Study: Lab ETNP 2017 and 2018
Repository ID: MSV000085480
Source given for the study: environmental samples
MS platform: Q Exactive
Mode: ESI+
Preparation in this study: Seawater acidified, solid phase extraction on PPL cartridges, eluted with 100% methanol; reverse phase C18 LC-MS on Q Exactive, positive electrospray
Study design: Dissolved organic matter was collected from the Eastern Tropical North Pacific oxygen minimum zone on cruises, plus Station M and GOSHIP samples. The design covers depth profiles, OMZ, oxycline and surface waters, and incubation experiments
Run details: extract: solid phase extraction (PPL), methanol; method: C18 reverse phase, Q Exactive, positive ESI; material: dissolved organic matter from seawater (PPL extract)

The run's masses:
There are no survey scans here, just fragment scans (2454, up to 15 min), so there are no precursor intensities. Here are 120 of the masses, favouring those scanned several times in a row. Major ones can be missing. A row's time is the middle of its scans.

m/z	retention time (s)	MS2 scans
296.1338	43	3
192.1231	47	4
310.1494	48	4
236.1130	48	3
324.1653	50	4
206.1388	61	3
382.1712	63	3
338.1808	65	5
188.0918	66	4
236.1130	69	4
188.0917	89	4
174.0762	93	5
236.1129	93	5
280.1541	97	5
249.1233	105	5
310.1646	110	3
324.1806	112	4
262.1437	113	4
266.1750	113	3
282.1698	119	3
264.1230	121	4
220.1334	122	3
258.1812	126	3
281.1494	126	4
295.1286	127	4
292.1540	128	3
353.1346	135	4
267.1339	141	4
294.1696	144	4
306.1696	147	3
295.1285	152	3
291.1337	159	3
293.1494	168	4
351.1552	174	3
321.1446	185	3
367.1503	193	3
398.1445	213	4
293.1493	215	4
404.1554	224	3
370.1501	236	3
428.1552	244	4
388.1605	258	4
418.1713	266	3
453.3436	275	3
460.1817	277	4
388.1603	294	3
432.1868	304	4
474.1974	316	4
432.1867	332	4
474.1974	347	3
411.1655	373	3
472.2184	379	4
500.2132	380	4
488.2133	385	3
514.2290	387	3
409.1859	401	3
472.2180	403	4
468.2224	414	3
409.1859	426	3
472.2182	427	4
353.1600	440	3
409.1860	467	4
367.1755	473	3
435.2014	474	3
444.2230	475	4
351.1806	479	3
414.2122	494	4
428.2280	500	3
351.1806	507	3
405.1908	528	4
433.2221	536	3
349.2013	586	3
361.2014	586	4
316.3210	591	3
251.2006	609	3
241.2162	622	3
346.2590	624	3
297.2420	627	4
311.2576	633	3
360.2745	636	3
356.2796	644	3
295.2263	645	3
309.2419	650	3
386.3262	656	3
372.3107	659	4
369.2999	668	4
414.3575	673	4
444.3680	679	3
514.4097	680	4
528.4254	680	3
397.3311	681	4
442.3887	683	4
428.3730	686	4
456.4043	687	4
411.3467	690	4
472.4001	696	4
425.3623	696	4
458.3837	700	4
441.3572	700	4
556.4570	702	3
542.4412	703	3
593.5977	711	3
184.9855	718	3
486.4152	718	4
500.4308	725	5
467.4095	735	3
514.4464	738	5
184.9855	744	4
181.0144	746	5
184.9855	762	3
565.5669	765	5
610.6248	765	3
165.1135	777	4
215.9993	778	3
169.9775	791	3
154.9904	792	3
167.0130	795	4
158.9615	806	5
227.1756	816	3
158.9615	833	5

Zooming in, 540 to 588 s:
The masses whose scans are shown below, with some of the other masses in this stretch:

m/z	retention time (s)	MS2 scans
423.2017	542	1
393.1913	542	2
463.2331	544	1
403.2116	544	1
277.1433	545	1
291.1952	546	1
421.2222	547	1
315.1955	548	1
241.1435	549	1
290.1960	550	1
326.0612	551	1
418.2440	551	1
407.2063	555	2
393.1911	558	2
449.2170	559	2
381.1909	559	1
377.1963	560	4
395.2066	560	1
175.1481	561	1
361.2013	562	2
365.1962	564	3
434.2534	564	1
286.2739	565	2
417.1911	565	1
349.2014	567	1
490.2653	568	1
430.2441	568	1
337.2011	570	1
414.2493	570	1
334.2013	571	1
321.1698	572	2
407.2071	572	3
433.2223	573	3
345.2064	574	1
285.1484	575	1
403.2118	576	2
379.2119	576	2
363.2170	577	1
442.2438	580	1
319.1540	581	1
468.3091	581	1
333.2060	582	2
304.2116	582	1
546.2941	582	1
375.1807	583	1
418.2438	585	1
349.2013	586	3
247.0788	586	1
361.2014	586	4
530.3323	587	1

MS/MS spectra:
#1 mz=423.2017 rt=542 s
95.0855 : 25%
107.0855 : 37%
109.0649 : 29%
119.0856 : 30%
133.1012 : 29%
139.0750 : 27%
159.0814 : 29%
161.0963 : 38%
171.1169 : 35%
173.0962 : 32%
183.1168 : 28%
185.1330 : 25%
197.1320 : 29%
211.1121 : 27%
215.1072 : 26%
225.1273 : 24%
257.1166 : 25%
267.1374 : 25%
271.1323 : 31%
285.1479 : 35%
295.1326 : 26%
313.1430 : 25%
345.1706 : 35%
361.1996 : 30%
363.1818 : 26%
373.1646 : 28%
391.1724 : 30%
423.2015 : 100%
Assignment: C22H31O8+; most likely C22H30O8 as [M+H]+. No structure assigned. (p = 0.83).
Annotated peaks: m/z 423.2015 C22H31O8+ precursor; m/z 373.1646 C21H25O6+; m/z 363.1818 C20H27O6+ (C2H4O2 lost); m/z 361.1996 C21H29O5+ (CH2O3 lost); m/z 345.1706 C20H25O5+ (C2H6O3 lost); m/z 313.1430 C19H21O4+; m/z 295.1326 C19H19O3+; m/z 285.1479 C18H21O3+ (C4H10O5 lost); m/z 271.1323 C17H19O3+ (C5H12O5 lost); m/z 257.1166 C16H17O3+ (C6H14O5 lost); m/z 225.1273 C16H17O+ (C6H14O7 lost); m/z 215.1072 C14H15O2+; m/z 211.1121 C15H15O+; m/z 197.1320 C15H17+; m/z 185.1330 C14H17+; m/z 183.1168 C14H15+; m/z 173.0962 C12H13O+; m/z 171.1169 C13H15+; m/z 161.0963 C11H13O+; m/z 159.0814 C11H11O+; m/z 139.0750 C8H11O2+; m/z 133.1012 C10H13+; m/z 119.0856 C9H11+; m/z 109.0649 C7H9O+; m/z 107.0855 C8H11+; m/z 95.0855 C7H11+

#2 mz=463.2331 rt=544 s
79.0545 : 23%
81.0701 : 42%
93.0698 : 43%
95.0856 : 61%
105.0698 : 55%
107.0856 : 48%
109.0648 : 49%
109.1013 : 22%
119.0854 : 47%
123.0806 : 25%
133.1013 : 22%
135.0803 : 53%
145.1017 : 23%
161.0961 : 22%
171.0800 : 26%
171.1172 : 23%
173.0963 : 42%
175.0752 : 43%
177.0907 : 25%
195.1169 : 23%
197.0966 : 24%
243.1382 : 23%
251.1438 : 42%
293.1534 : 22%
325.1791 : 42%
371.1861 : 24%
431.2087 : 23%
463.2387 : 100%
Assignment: Ion formula probably C25H35O8+. (p = 0.81).
Annotated peaks: m/z 431.2087 C24H31O7+ (CH4O lost); m/z 371.1861 C22H27O5+ (C3H8O3 lost); m/z 325.1791 C21H25O3+ (C4H10O5 lost); m/z 251.1438 C18H19O+; m/z 243.1382 C16H19O2+; m/z 197.0966 C14H13O+; m/z 195.1169 C15H15+; m/z 177.0907 C11H13O2+; m/z 175.0752 C11H11O2+; m/z 173.0963 C12H13O+; m/z 171.1172 C13H15+; m/z 171.0800 C12H11O+; m/z 161.0961 C11H13O+; m/z 145.1017 C11H13+; m/z 135.0803 C9H11O+; m/z 133.1013 C10H13+; m/z 123.0806 C8H11O+; m/z 119.0854 C9H11+; m/z 109.1013 C8H13+; m/z 109.0648 C7H9O+; m/z 107.0856 C8H11+; m/z 105.0698 C8H9+; m/z 95.0856 C7H11+; m/z 93.0698 C7H9+; m/z 81.0701 C6H9+; m/z 79.0545 C6H7+

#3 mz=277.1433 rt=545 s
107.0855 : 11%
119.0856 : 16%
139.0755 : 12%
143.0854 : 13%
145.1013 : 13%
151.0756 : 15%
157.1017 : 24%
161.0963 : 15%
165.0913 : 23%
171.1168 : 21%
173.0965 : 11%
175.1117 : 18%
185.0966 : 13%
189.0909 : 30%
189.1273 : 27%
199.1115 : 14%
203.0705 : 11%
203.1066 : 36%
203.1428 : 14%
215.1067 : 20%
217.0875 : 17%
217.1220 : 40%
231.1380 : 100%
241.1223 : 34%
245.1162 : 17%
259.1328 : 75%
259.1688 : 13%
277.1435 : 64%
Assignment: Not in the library, but it fragments like Terrecyclic Acid (C=C1C(=O)CC2C3CCC(C(=O)O)C12CC3(C)C) offset by +27.9949 = +CO. That gives C16H20O4 ([M+H]+). The link is tentative.
Annotated peaks: m/z 277.1435 C16H21O4+ precursor; m/z 259.1328 C16H19O3+ (H2O lost); m/z 241.1223 C16H17O2+ (2 H2O lost); m/z 231.1380 C15H19O2+ (CH2O2 lost); m/z 217.1220 C14H17O2+ (C2H4O2 lost); m/z 203.1428 C14H19O+ (C2H2O3 lost); m/z 203.1066 C13H15O2+ (C3H6O2 lost); m/z 203.0705 C12H11O3+ (C4H10O lost); m/z 199.1115 C14H15O+ (C2H6O3 lost); m/z 189.1273 C13H17O+ (C3H4O3 lost); m/z 189.0909 C12H13O2+ (C4H8O2 lost); m/z 185.0966 C13H13O+ (C3H8O3 lost); m/z 175.1117 C12H15O+ (C4H6O3 lost); m/z 173.0965 C12H13O+ (C4H8O3 lost); m/z 171.1168 C13H15+ (C3H6O4 lost); m/z 165.0913 C10H13O2+ (C6H8O2 lost); m/z 161.0963 C11H13O+ (C5H8O3 lost); m/z 157.1017 C12H13+ (C4H8O4 lost); m/z 151.0756 C9H11O2+ (C7H10O2 lost); m/z 145.1013 C11H13+ (C5H8O4 lost); m/z 143.0854 C11H11+ (C5H10O4 lost); m/z 119.0856 C9H11+ (C7H10O4 lost); m/z 107.0855 C8H11+ (C8H10O4 lost)

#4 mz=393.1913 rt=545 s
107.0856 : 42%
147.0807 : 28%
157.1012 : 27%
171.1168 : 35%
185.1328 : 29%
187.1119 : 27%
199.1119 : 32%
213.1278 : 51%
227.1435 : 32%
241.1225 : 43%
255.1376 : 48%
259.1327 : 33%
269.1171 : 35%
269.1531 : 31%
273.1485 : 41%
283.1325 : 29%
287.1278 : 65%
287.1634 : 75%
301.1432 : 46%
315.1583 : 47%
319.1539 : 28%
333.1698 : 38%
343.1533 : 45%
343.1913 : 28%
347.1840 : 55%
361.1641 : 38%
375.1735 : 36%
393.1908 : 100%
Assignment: C21H29O7+; most likely C21H28O7 as [M+H]+. No structure assigned. (p = 0.86).
Annotated peaks: m/z 393.1908 C21H29O7+ precursor; m/z 361.1641 C20H25O6+ (CH4O lost); m/z 347.1840 C20H27O5+ (CH2O2 lost); m/z 343.1533 C20H23O5+; m/z 333.1698 C19H25O5+ (C2H4O2 lost); m/z 319.1539 C18H23O5+ (C3H6O2 lost); m/z 315.1583 C19H23O4+ (C2H6O3 lost); m/z 301.1432 C18H21O4+ (C3H8O3 lost); m/z 287.1634 C18H23O3+ (C3H6O4 lost); m/z 287.1278 C17H19O4+ (C4H10O3 lost); m/z 283.1325 C18H19O3+; m/z 273.1485 C17H21O3+ (C4H8O4 lost); m/z 269.1531 C18H21O2+ (C3H8O5 lost); m/z 259.1327 C16H19O3+ (C5H10O4 lost); m/z 255.1376 C17H19O2+ (C4H10O5 lost); m/z 241.1225 C16H17O2+ (C5H12O5 lost); m/z 227.1435 C16H19O+ (C5H10O6 lost); m/z 213.1278 C15H17O+ (C6H12O6 lost); m/z 199.1119 C14H15O+ (C7H14O6 lost); m/z 187.1119 C13H15O+; m/z 185.1328 C14H17+; m/z 171.1168 C13H15+; m/z 157.1012 C12H13+; m/z 147.0807 C10H11O+; m/z 107.0856 C8H11+

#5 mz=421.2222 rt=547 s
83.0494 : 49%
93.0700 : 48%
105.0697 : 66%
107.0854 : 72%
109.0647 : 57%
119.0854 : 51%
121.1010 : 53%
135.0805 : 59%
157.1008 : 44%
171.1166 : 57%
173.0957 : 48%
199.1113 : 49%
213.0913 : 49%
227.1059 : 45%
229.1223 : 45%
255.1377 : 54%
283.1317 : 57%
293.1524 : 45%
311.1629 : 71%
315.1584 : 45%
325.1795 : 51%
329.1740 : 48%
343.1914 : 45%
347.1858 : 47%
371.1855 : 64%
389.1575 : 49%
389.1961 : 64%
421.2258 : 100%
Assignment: Ion formula probably C23H33O7+. (p = 0.57).
Annotated peaks: m/z 421.2258 C23H33O7+ precursor; m/z 389.1961 C22H29O6+ (CH4O lost); m/z 371.1855 C22H27O5+; m/z 347.1858 C20H27O5+ (C3H6O2 lost); m/z 343.1914 C21H27O4+ (C2H6O3 lost); m/z 329.1740 C20H25O4+ (C3H8O3 lost); m/z 325.1795 C21H25O3+; m/z 315.1584 C19H23O4+ (C4H10O3 lost); m/z 311.1629 C20H23O3+; m/z 293.1524 C20H21O2+; m/z 255.1377 C17H19O2+ (C6H14O5 lost); m/z 229.1223 C15H17O2+ (C8H16O5 lost); m/z 227.1059 C15H15O2+ (C8H18O5 lost); m/z 213.0913 C14H13O2+; m/z 199.1113 C14H15O+; m/z 173.0957 C12H13O+; m/z 171.1166 C13H15+; m/z 157.1008 C12H13+; m/z 135.0805 C9H11O+; m/z 121.1010 C9H13+; m/z 119.0854 C9H11+; m/z 109.0647 C7H9O+; m/z 107.0854 C8H11+; m/z 105.0697 C8H9+; m/z 93.0700 C7H9+; m/z 83.0494 C5H7O+
Structure candidates for C23H32O7 [M+H]+, most likely first: CCOC12CC3C(CCC4C5(C(=O)OC)CCCC34C(O)OC5)C(C)C1=CC(=O)O2 14%; C=C1C2=CC(=O)OC2(OC)CC2C1C(O)CC1(O)C(C)(C)CCC(OC(C)=O)C21C 4%; other 82%

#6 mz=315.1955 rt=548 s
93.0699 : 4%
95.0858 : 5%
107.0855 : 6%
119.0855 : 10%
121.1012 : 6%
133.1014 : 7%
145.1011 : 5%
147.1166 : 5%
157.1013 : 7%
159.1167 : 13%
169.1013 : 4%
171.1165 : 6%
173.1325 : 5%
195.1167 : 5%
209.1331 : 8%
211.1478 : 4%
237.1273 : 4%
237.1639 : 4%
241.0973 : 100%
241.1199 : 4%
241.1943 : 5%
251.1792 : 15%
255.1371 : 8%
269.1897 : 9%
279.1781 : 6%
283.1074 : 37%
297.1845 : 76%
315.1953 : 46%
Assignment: Ion formula C20H27O3+; adduct and structure open.

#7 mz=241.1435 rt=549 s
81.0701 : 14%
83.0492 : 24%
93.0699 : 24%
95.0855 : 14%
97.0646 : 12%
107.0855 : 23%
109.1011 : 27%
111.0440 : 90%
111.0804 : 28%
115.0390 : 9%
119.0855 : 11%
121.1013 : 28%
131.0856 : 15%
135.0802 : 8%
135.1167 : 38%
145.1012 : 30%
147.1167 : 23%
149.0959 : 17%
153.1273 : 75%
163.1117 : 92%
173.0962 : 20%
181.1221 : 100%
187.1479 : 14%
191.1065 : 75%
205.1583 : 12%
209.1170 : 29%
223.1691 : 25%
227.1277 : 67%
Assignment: C13H21O4+; most likely C13H20O4 as [M+H]+. No structure assigned. (p = 0.71).
Annotated peaks: m/z 227.1277 C12H19O4+ (CH2 lost); m/z 209.1170 C12H17O3+ (CH4O lost); m/z 191.1065 C12H15O2+; m/z 181.1221 C11H17O2+ (C2H4O2 lost); m/z 173.0962 C12H13O+; m/z 163.1117 C11H15O+ (C2H6O3 lost); m/z 153.1273 C10H17O+ (C3H4O3 lost); m/z 149.0959 C10H13O+ (C3H8O3 lost); m/z 147.1167 C11H15+ (C2H6O4 lost); m/z 145.1012 C11H13+; m/z 135.1167 C10H15+ (C3H6O4 lost); m/z 135.0802 C9H11O+ (C4H10O3 lost); m/z 131.0856 C10H11+; m/z 121.1013 C9H13+ (C4H8O4 lost); m/z 119.0855 C9H11+ (C4H10O4 lost); m/z 115.0390 C5H7O3+ (C8H14O lost); m/z 111.0804 C7H11O+ (C6H10O3 lost); m/z 111.0440 C6H7O2+ (C7H14O2 lost); m/z 109.1011 C8H13+ (C5H8O4 lost); m/z 107.0855 C8H11+ (C5H10O4 lost); m/z 97.0646 C6H9O+ (C7H12O3 lost); m/z 95.0855 C7H11+ (C6H10O4 lost); m/z 93.0699 C7H9+ (C6H12O4 lost); m/z 83.0492 C5H7O+ (C8H14O3 lost); m/z 81.0701 C6H9+ (C7H12O4 lost)
Structure candidates for C13H20O4 [M+H]+, most likely first: methyl 7-(3-hydroxy-5-oxocyclopenten-1-yl)heptanoate, COC(=O)CCCCCCC1=CC(O)CC1=O 9%; methyl 7-(2,5-dioxocyclopentyl)heptanoate, COC(=O)CCCCCCC1C(=O)CCC1=O 9%; methyl 7-(2-methyl-5-oxo-2H-furan-4-yl)heptanoate, COC(=O)CCCCCCC1=CC(C)OC1=O 4%; methyl 7-(4-hydroxy-5-oxocyclopenten-1-yl)heptanoate, COC(=O)CCCCCCC1=CCC(O)C1=O 4%; other 74%

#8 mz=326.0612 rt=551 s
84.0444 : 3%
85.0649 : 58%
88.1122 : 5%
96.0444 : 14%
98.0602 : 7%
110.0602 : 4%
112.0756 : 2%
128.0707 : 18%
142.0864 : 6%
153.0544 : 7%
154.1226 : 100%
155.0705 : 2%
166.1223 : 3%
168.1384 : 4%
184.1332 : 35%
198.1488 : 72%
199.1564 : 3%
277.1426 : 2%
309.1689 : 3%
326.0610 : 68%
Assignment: Low-mass fragments fit 128.0707 C6H10NO2+, 98.0602 C5H8NO+, 85.0649 C5H9O+. No confident formula. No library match.

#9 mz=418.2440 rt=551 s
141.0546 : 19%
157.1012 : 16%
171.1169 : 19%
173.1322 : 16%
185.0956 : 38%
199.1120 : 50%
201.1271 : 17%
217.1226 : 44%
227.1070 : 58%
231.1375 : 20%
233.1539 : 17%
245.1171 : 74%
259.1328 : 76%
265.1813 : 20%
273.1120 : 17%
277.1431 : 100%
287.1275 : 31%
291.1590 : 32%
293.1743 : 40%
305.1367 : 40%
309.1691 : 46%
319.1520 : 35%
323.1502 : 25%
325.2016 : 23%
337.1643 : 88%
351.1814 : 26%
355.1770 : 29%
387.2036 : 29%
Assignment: C20H36NO8+; most likely C20H32O8 as [M+NH4]+. No structure assigned. (p = 0.97).
Annotated peaks: m/z 355.1770 C18H27O7+; m/z 351.1814 C19H27O6+; m/z 337.1643 C18H25O6+; m/z 325.2016 C18H29O5+ (C2H7NO3 lost); m/z 323.1502 C17H23O6+; m/z 319.1520 C18H23O5+; m/z 309.1691 C17H25O5+; m/z 305.1367 C17H21O5+; m/z 293.1743 C17H25O4+; m/z 291.1590 C17H23O4+; m/z 287.1275 C17H19O4+; m/z 265.1813 C19H23N+•; m/z 227.1070 C15H15O2+; m/z 217.1226 C14H17O2+; m/z 201.1271 C14H17O+; m/z 199.1120 C14H15O+; m/z 185.0956 C13H13O+; m/z 173.1322 C13H17+; m/z 171.1169 C13H15+; m/z 157.1012 C12H13+; m/z 141.0546 C7H9O3+

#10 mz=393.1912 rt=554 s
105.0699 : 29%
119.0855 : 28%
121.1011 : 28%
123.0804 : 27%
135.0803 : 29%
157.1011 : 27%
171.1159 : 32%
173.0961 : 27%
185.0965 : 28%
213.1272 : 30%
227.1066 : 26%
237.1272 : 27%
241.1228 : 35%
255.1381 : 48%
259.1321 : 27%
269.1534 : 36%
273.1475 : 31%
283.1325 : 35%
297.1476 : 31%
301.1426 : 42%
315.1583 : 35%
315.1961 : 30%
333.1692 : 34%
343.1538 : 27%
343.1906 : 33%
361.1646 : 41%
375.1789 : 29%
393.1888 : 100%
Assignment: C21H29O7+; most likely C21H28O7 as [M+H]+. No structure assigned. (p = 0.86).
Annotated peaks: m/z 393.1888 C21H29O7+ precursor; m/z 375.1789 C21H27O6+ (H2O lost); m/z 361.1646 C20H25O6+ (CH4O lost); m/z 343.1538 C20H23O5+; m/z 333.1692 C19H25O5+ (C2H4O2 lost); m/z 315.1961 C20H27O3+ (CH2O4 lost); m/z 315.1583 C19H23O4+ (C2H6O3 lost); m/z 301.1426 C18H21O4+ (C3H8O3 lost); m/z 297.1476 C19H21O3+; m/z 283.1325 C18H19O3+; m/z 273.1475 C17H21O3+ (C4H8O4 lost); m/z 269.1534 C18H21O2+ (C3H8O5 lost); m/z 259.1321 C16H19O3+ (C5H10O4 lost); m/z 255.1381 C17H19O2+ (C4H10O5 lost); m/z 241.1228 C16H17O2+ (C5H12O5 lost); m/z 227.1066 C15H15O2+ (C6H14O5 lost); m/z 213.1272 C15H17O+ (C6H12O6 lost); m/z 185.0965 C13H13O+; m/z 173.0961 C12H13O+; m/z 171.1159 C13H15+; m/z 157.1011 C12H13+; m/z 135.0803 C9H11O+; m/z 123.0804 C8H11O+; m/z 121.1011 C9H13+; m/z 119.0855 C9H11+; m/z 105.0699 C8H9+

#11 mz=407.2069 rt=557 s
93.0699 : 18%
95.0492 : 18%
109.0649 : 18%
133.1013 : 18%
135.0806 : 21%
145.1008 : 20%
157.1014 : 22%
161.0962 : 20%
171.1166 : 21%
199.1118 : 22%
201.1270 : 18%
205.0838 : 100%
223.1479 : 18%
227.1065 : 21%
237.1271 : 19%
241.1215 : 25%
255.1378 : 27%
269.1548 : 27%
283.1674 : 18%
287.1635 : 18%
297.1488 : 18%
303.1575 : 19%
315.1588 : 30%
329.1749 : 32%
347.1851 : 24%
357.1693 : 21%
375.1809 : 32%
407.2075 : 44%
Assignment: C22H31O7+; most likely C22H30O7 as [M+H]+. No structure assigned. (p = 0.76).
Annotated peaks: m/z 407.2075 C22H31O7+ precursor; m/z 375.1809 C21H27O6+ (CH4O lost); m/z 357.1693 C21H25O5+; m/z 347.1851 C20H27O5+ (C2H4O2 lost); m/z 329.1749 C20H25O4+ (C2H6O3 lost); m/z 315.1588 C19H23O4+ (C3H8O3 lost); m/z 303.1575 C18H23O4+ (C4H8O3 lost); m/z 297.1488 C19H21O3+; m/z 287.1635 C18H23O3+ (C4H8O4 lost); m/z 269.1548 C18H21O2+ (C4H10O5 lost); m/z 255.1378 C17H19O2+ (C5H12O5 lost); m/z 241.1215 C16H17O2+ (C6H14O5 lost); m/z 227.1065 C15H15O2+ (C7H16O5 lost); m/z 223.1479 C17H19+ (C5H12O7 lost); m/z 201.1270 C14H17O+; m/z 199.1118 C14H15O+; m/z 171.1166 C13H15+; m/z 161.0962 C11H13O+; m/z 157.1014 C12H13+; m/z 145.1008 C11H13+; m/z 135.0806 C9H11O+; m/z 133.1013 C10H13+; m/z 109.0649 C7H9O+; m/z 95.0492 C6H7O+; m/z 93.0699 C7H9+

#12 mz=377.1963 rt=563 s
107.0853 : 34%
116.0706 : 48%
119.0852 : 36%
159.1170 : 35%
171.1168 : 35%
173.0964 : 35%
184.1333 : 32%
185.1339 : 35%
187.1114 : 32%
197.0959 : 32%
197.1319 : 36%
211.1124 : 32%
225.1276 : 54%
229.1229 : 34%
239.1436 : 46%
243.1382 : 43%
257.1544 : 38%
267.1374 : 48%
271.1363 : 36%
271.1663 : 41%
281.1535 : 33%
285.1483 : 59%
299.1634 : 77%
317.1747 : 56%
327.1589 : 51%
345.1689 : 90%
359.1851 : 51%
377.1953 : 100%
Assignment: C21H29O6+; most likely C21H28O6 as [M+H]+. No structure assigned. (p = 0.87).
Annotated peaks: m/z 377.1953 C21H29O6+ precursor; m/z 359.1851 C21H27O5+ (H2O lost); m/z 345.1689 C20H25O5+ (CH4O lost); m/z 327.1589 C20H23O4+; m/z 317.1747 C19H25O4+ (C2H4O2 lost); m/z 299.1634 C19H23O3+ (C2H6O3 lost); m/z 285.1483 C18H21O3+ (C3H8O3 lost); m/z 281.1535 C19H21O2+; m/z 267.1374 C18H19O2+; m/z 257.1544 C17H21O2+ (C4H8O4 lost); m/z 243.1382 C16H19O2+ (C5H10O4 lost); m/z 239.1436 C17H19O+ (C4H10O5 lost); m/z 229.1229 C15H17O2+ (C6H12O4 lost); m/z 225.1276 C16H17O+ (C5H12O5 lost); m/z 211.1124 C15H15O+ (C6H14O5 lost); m/z 197.1319 C15H17+ (C6H12O6 lost); m/z 197.0959 C14H13O+ (C7H16O5 lost); m/z 187.1114 C13H15O+ (C8H14O5 lost); m/z 173.0964 C12H13O+; m/z 171.1168 C13H15+; m/z 159.1170 C12H15+; m/z 119.0852 C9H11+; m/z 107.0853 C8H11+

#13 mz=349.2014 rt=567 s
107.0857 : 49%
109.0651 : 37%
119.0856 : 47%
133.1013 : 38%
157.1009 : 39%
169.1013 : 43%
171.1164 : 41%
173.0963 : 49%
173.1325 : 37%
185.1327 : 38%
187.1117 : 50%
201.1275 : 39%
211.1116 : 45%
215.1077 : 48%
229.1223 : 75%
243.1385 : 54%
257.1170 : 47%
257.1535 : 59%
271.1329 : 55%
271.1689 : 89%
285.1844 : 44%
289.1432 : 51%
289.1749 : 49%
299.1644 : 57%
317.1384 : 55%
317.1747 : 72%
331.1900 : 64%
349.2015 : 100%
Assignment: C20H29O5+; most likely C20H28O5 as [M+H]+. No structure assigned. (p = 0.83).
Annotated peaks: m/z 349.2015 C20H29O5+ precursor; m/z 331.1900 C20H27O4+ (H2O lost); m/z 317.1747 C19H25O4+ (CH4O lost); m/z 299.1644 C19H23O3+; m/z 289.1432 C17H21O4+ (C3H8O lost); m/z 285.1844 C19H25O2+ (CH2O2 + H2O lost); m/z 271.1689 C18H23O2+ (C2H6O3 lost); m/z 271.1329 C17H19O3+; m/z 257.1535 C17H21O2+ (C3H8O3 lost); m/z 243.1385 C16H19O2+ (C4H10O3 lost); m/z 229.1223 C15H17O2+ (C5H12O3 lost); m/z 215.1077 C14H15O2+ (C6H14O3 lost); m/z 201.1275 C14H17O+ (C6H12O4 lost); m/z 187.1117 C13H15O+ (C7H14O4 lost); m/z 185.1327 C14H17+ (C6H12O5 lost); m/z 173.1325 C13H17+ (C7H12O5 lost); m/z 173.0963 C12H13O+ (C8H16O4 lost); m/z 171.1164 C13H15+ (C7H14O5 lost); m/z 169.1013 C13H13+ (C7H16O5 lost); m/z 157.1009 C12H13+ (C8H16O5 lost); m/z 133.1013 C10H13+; m/z 119.0856 C9H11+; m/z 109.0651 C7H9O+; m/z 107.0857 C8H11+

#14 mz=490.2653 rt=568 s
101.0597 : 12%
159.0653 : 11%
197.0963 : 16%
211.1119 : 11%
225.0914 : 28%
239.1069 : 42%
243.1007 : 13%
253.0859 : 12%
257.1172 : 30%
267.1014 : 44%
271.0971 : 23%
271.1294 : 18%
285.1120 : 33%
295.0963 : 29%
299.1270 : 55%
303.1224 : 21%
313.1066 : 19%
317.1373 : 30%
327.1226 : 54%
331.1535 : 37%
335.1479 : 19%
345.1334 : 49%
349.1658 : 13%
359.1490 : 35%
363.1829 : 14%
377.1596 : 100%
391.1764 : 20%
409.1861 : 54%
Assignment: No confident formula. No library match.

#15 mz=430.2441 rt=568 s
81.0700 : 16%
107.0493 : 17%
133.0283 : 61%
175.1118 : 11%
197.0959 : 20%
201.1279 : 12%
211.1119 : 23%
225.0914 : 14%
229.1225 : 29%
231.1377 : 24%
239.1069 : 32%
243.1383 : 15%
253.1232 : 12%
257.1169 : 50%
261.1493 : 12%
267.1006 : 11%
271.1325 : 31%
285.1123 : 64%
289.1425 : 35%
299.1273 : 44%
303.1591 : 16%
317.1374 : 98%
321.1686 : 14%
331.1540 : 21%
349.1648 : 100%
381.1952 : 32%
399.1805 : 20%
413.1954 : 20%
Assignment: C21H36NO8+; most likely C21H32O8 as [M+NH4]+. No structure assigned. (p = 0.98).
Annotated peaks: m/z 349.1648 C19H25O6+; m/z 331.1540 C19H23O5+; m/z 321.1686 C18H25O5+; m/z 317.1374 C18H21O5+; m/z 303.1591 C18H23O4+; m/z 299.1273 C18H19O4+; m/z 231.1377 C15H19O2+; m/z 229.1225 C15H17O2+; m/z 225.0914 C15H13O2+; m/z 211.1119 C15H15O+; m/z 201.1279 C14H17O+; m/z 197.0959 C14H13O+; m/z 175.1118 C12H15O+; m/z 133.0283 C8H5O2+; m/z 107.0493 C7H7O+; m/z 81.0700 C6H9+

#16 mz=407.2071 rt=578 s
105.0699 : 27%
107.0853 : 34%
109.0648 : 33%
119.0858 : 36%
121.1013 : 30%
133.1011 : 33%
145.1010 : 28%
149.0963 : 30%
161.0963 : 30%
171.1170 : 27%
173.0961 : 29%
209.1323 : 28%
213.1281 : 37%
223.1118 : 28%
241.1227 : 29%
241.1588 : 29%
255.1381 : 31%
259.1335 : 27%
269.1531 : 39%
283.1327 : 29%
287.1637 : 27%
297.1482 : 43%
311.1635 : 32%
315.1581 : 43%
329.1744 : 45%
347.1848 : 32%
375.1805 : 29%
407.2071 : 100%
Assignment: C22H31O7+; most likely C22H30O7 as [M+H]+. No structure assigned. (p = 0.83). Class: Prenol lipids.
Annotated peaks: m/z 407.2071 C22H31O7+ precursor; m/z 375.1805 C21H27O6+ (CH4O lost); m/z 347.1848 C20H27O5+ (C2H4O2 lost); m/z 329.1744 C20H25O4+ (C2H6O3 lost); m/z 315.1581 C19H23O4+ (C3H8O3 lost); m/z 311.1635 C20H23O3+; m/z 297.1482 C19H21O3+; m/z 287.1637 C18H23O3+ (C4H8O4 lost); m/z 269.1531 C18H21O2+ (C4H10O5 lost); m/z 259.1335 C16H19O3+ (C6H12O4 lost); m/z 255.1381 C17H19O2+ (C5H12O5 lost); m/z 241.1588 C17H21O+ (C5H10O6 lost); m/z 241.1227 C16H17O2+ (C6H14O5 lost); m/z 223.1118 C16H15O+; m/z 213.1281 C15H17O+ (C7H14O6 lost); m/z 209.1323 C16H17+ (C6H14O7 lost); m/z 173.0961 C12H13O+; m/z 171.1170 C13H15+; m/z 161.0963 C11H13O+; m/z 149.0963 C10H13O+; m/z 145.1010 C11H13+; m/z 133.1011 C10H13+; m/z 121.1013 C9H13+; m/z 119.0858 C9H11+; m/z 109.0648 C7H9O+; m/z 107.0853 C8H11+; m/z 105.0699 C8H9+
Structure candidates for C22H30O7 [M+H]+, most likely first: COC1=C(OC)C(=O)C2(C)C(C1)CC1OC(=O)CC3C(C)C(OC)C(=O)C2C13C (in silico) 12%; other 88%

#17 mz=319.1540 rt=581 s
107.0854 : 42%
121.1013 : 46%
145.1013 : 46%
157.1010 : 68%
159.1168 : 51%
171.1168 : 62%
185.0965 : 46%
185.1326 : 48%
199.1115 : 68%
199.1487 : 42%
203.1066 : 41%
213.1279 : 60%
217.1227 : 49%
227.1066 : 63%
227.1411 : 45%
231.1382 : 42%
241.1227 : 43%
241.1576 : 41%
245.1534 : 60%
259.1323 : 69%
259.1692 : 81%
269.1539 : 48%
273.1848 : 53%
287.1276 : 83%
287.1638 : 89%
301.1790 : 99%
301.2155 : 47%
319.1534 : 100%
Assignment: Ion formula C18H23O5+; adduct and structure open. (p = 1.00).
Annotated peaks: m/z 319.1534 C18H23O5+ precursor; m/z 287.1276 C17H19O4+ (CH4O lost); m/z 259.1323 C16H19O3+ (C2H4O2 lost); m/z 245.1534 C16H21O2+ (C2H2O3 lost); m/z 241.1576 C17H21O+ (CH2O4 lost); m/z 241.1227 C16H17O2+ (C2H6O3 lost); m/z 231.1382 C15H19O2+ (C3H4O3 lost); m/z 227.1066 C15H15O2+ (C3H8O3 lost); m/z 217.1227 C14H17O2+ (C4H6O3 lost); m/z 213.1279 C15H17O+ (C3H6O4 lost); m/z 203.1066 C13H15O2+ (C5H8O3 lost); m/z 199.1487 C15H19+ (C3H4O5 lost); m/z 199.1115 C14H15O+ (C4H8O4 lost); m/z 185.1326 C14H17+ (C4H6O5 lost); m/z 185.0965 C13H13O+ (C5H10O4 lost); m/z 171.1168 C13H15+ (C5H8O5 lost); m/z 159.1168 C12H15+ (C6H8O5 lost); m/z 157.1010 C12H13+ (C6H10O5 lost); m/z 145.1013 C11H13+ (C7H10O5 lost); m/z 121.1013 C9H13+ (C9H10O5 lost); m/z 107.0854 C8H11+

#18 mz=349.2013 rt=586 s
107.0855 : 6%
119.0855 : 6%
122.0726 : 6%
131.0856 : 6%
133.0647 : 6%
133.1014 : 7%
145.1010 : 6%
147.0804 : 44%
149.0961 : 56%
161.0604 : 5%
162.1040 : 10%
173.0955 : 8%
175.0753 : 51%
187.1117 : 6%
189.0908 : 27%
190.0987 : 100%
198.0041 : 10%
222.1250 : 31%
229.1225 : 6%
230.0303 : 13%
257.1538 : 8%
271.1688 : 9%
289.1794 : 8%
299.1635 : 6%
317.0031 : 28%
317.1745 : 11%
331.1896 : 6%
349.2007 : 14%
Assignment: C20H29O5+; most likely C20H28O5 as [M+H]+. No structure assigned. (p = 0.85).
Annotated peaks: m/z 349.2007 C20H29O5+ precursor; m/z 331.1896 C20H27O4+ (H2O lost); m/z 317.1745 C19H25O4+ (CH4O lost); m/z 299.1635 C19H23O3+; m/z 289.1794 C18H25O3+ (C2H4O2 lost); m/z 271.1688 C18H23O2+ (C2H6O3 lost); m/z 257.1538 C17H21O2+ (C3H8O3 lost); m/z 229.1225 C15H17O2+ (C5H12O3 lost); m/z 222.1250 C13H18O3+•; m/z 190.0987 C12H14O2+•; m/z 189.0908 C12H13O2+ (C8H16O3 lost); m/z 187.1117 C13H15O+ (C7H14O4 lost); m/z 175.0753 C11H11O2+ (C9H18O3 lost); m/z 173.0955 C12H13O+ (C8H16O4 lost); m/z 162.1040 C11H14O+•; m/z 161.0604 C10H9O2+ (C10H20O3 lost); m/z 149.0961 C10H13O+; m/z 147.0804 C10H11O+; m/z 145.1010 C11H13+; m/z 133.1014 C10H13+; m/z 133.0647 C9H9O+; m/z 131.0856 C10H11+; m/z 119.0855 C9H11+; m/z 107.0855 C8H11+

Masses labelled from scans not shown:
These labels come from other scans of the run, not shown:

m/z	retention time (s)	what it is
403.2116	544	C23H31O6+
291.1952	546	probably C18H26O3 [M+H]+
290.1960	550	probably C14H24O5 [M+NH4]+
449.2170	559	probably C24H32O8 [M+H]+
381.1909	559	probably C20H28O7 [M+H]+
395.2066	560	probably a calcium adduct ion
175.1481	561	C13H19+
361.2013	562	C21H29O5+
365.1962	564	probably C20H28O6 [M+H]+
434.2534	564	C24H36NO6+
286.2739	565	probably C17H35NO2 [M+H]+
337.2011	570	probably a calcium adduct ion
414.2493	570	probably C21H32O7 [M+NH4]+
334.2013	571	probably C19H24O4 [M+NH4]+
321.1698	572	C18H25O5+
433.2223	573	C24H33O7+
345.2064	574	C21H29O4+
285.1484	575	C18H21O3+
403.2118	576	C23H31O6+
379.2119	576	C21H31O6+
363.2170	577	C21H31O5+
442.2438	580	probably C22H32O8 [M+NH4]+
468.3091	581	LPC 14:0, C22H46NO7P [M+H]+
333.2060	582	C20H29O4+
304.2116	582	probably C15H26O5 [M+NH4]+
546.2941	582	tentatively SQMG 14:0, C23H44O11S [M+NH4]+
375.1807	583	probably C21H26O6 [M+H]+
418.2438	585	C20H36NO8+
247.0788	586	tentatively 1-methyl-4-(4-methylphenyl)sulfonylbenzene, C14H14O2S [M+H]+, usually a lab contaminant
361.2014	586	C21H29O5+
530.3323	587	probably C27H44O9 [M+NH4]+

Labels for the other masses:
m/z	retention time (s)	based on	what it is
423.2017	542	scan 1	probably C22H30O8 [M+H]+
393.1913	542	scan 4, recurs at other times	probably C21H28O7 [M+H]+ (perhaps background, or a peak's tail)
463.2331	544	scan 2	tentatively C25H35O8+
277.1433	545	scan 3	probably C16H20O4 [M+H]+
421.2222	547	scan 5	tentatively C23H33O7+
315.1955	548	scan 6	probably C20H27O3+
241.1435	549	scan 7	probably C13H20O4 [M+H]+
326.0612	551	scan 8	unlabelled
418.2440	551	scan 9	probably C20H32O8 [M+NH4]+
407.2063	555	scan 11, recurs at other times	probably C22H30O7 [M+H]+ (perhaps background, or a peak's tail)
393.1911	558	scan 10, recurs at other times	probably C21H28O7 [M+H]+ (perhaps background, or a peak's tail)
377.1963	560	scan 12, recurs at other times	probably C21H28O6 [M+H]+ (perhaps background, or a peak's tail)
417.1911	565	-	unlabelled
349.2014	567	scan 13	probably C20H28O5 [M+H]+
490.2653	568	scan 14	unlabelled
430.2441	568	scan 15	probably C21H32O8 [M+NH4]+
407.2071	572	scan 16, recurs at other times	probably C22H30O7 [M+H]+ (perhaps background, or a peak's tail)
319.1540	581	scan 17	C18H23O5+
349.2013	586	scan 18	probably C20H28O5 [M+H]+